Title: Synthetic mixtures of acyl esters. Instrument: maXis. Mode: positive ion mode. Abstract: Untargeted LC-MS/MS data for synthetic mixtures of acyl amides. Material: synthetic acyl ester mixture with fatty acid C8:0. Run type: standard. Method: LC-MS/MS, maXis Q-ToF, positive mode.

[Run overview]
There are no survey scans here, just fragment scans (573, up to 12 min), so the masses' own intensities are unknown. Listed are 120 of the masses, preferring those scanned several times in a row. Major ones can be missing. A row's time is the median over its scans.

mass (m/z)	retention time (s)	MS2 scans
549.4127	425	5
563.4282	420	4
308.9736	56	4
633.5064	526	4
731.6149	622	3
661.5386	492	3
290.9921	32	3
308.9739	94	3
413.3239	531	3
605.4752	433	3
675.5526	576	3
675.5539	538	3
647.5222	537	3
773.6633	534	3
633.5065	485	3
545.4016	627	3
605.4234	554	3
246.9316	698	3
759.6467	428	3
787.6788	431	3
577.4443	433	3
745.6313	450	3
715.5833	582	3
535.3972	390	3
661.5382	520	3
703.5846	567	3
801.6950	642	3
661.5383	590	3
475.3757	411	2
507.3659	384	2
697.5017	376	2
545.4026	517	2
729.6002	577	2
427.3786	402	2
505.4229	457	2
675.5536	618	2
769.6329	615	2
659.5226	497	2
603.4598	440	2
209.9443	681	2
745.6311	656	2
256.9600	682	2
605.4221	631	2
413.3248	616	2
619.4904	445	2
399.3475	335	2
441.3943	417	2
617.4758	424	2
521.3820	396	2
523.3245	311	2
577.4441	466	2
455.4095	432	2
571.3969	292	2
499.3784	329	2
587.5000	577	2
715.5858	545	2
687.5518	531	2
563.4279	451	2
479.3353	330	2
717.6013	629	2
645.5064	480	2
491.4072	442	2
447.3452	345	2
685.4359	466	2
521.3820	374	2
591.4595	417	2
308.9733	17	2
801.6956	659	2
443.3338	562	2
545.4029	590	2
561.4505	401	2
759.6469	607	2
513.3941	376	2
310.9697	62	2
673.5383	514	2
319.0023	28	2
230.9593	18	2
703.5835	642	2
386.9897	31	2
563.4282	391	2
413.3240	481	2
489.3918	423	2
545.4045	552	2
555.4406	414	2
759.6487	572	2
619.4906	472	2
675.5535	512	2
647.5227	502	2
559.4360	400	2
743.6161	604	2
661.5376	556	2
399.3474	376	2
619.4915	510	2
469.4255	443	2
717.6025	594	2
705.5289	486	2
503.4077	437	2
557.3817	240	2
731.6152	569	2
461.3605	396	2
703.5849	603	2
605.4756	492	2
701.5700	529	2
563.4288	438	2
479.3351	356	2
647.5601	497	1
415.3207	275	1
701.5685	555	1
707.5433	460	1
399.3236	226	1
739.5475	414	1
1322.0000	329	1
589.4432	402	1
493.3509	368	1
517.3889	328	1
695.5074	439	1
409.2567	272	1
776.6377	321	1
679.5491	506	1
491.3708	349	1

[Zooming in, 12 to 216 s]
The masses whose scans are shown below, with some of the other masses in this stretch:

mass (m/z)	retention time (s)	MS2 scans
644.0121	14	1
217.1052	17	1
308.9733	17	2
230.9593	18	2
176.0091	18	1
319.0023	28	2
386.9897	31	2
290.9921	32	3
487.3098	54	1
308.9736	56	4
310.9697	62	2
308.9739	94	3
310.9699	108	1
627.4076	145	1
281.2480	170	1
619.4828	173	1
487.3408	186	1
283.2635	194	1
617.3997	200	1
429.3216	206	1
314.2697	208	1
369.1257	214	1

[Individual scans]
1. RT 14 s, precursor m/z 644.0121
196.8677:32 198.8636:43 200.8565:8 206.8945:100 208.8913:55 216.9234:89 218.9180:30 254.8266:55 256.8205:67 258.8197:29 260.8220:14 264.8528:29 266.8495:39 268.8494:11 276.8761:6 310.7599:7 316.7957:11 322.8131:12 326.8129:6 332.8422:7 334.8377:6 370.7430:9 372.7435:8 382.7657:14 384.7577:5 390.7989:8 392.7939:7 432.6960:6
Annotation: Reads as inorganic or metal-containing ion.

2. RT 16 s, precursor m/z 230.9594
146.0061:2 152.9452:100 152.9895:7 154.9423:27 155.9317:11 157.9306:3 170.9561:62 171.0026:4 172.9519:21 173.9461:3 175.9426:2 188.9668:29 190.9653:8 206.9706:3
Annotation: Reads as inorganic or metal-containing ion.

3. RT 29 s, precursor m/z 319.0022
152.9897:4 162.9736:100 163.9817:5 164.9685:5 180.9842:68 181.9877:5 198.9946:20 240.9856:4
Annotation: Reads as inorganic or metal-containing ion.

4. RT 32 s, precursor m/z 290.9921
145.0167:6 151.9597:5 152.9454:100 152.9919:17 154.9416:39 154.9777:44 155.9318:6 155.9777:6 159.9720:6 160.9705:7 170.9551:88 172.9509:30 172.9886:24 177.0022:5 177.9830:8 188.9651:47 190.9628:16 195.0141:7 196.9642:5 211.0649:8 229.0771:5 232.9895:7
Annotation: Reads as inorganic or metal-containing ion.

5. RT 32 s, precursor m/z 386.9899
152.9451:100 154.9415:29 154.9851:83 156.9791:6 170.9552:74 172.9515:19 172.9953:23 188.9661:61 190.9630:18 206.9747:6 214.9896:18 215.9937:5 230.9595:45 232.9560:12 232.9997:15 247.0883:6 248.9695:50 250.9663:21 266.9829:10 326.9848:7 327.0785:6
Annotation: Reads as inorganic or metal-containing ion.

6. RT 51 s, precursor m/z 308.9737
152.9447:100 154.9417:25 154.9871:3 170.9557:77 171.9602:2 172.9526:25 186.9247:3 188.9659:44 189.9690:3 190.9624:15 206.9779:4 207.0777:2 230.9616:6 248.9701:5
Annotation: Reads as inorganic or metal-containing ion.

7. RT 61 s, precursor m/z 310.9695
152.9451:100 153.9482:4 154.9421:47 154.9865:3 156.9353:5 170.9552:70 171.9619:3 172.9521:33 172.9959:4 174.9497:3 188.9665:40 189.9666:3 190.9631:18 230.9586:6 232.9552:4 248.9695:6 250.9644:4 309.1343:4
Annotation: Reads as inorganic or metal-containing ion.

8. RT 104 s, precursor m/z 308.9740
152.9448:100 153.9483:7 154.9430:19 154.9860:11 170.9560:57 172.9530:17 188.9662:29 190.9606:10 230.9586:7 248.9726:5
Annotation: Reads as inorganic or metal-containing ion.

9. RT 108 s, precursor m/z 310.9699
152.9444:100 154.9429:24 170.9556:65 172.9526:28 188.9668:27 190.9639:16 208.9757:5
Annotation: Reads as inorganic or metal-containing ion.

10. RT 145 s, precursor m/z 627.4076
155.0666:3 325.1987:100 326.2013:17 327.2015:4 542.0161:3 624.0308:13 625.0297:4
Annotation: Tentative composition C32H60NaO10+.
Peak formulas, by exact mass:
  325.1987 = C16H30NaO5+

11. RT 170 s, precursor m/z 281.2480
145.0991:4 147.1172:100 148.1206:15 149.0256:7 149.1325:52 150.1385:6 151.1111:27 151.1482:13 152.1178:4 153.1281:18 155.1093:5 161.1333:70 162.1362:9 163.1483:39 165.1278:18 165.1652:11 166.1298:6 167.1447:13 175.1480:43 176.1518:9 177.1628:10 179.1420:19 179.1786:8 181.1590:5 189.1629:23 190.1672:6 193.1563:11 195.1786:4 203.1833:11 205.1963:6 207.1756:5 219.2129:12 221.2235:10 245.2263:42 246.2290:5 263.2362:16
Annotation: Likely formula C18H32O2 ([M+H]+, ion C18H33O2+).
Peak formulas, by exact mass:
  263.2362 = C18H31O+ loss of H2O
  245.2263 = C18H29+ loss of 2 H2O
  181.1590 = C12H21O+
  179.1786 = C13H23+
  177.1628 = C13H21+
  165.1278 = C11H17O+
  163.1483 = C12H19+
  153.1281 = C10H17O+
  151.1482 = C11H19+
  151.1111 = C10H15O+
  149.1325 = C11H17+
  147.1172 = C11H15+

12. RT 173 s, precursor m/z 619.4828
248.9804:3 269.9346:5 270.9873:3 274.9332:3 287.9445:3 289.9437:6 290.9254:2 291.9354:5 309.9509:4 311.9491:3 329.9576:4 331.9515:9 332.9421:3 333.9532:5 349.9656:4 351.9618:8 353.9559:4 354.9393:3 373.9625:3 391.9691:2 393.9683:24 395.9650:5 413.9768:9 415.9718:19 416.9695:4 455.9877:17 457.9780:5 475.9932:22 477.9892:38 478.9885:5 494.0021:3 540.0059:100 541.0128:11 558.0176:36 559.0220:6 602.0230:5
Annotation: Composition C33H68N2O6P+; not identified further. A better scan would help confirm this. Much of the strong signal is not assigned to this ion.

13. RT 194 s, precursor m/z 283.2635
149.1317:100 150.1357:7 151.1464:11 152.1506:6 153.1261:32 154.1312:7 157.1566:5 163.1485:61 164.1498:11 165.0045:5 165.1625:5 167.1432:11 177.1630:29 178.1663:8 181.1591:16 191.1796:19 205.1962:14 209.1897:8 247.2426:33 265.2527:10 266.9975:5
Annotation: Likely formula C18H34O2 ([M+H]+, ion C18H35O2+).

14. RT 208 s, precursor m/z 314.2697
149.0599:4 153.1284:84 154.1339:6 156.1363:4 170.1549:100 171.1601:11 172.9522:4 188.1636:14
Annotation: Tentative composition C18H36NO3+.
Peak formulas, by exact mass:
  188.1636 = C10H22NO2+
  170.1549 = C10H20NO+

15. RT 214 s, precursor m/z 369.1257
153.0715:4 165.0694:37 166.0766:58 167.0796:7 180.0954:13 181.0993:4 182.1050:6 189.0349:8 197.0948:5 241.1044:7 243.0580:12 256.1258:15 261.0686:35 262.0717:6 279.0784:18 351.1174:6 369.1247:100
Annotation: Composition C21H22O4P+; not identified further. A better scan would help confirm this.

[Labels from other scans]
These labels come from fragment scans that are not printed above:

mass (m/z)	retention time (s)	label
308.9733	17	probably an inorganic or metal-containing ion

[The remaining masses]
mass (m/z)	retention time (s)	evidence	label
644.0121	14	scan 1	probably an inorganic or metal-containing ion
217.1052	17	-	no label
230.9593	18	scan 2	probably an inorganic or metal-containing ion
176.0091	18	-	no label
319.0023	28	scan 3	probably an inorganic or metal-containing ion
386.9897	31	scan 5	probably an inorganic or metal-containing ion
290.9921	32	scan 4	probably an inorganic or metal-containing ion
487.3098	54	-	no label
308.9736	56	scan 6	probably an inorganic or metal-containing ion
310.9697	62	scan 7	probably an inorganic or metal-containing ion
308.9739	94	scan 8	probably an inorganic or metal-containing ion
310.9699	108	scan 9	probably an inorganic or metal-containing ion
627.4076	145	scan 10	tentatively C32H60NaO10+
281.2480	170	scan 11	probably C18H32O2 [M+H]+
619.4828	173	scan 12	probably C33H68N2O6P+ (the spectrum may be mixed)
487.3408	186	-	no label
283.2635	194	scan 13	probably C18H34O2 [M+H]+
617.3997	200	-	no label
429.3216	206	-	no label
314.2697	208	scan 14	tentatively C18H36NO3+
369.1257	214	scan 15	probably C21H22O4P+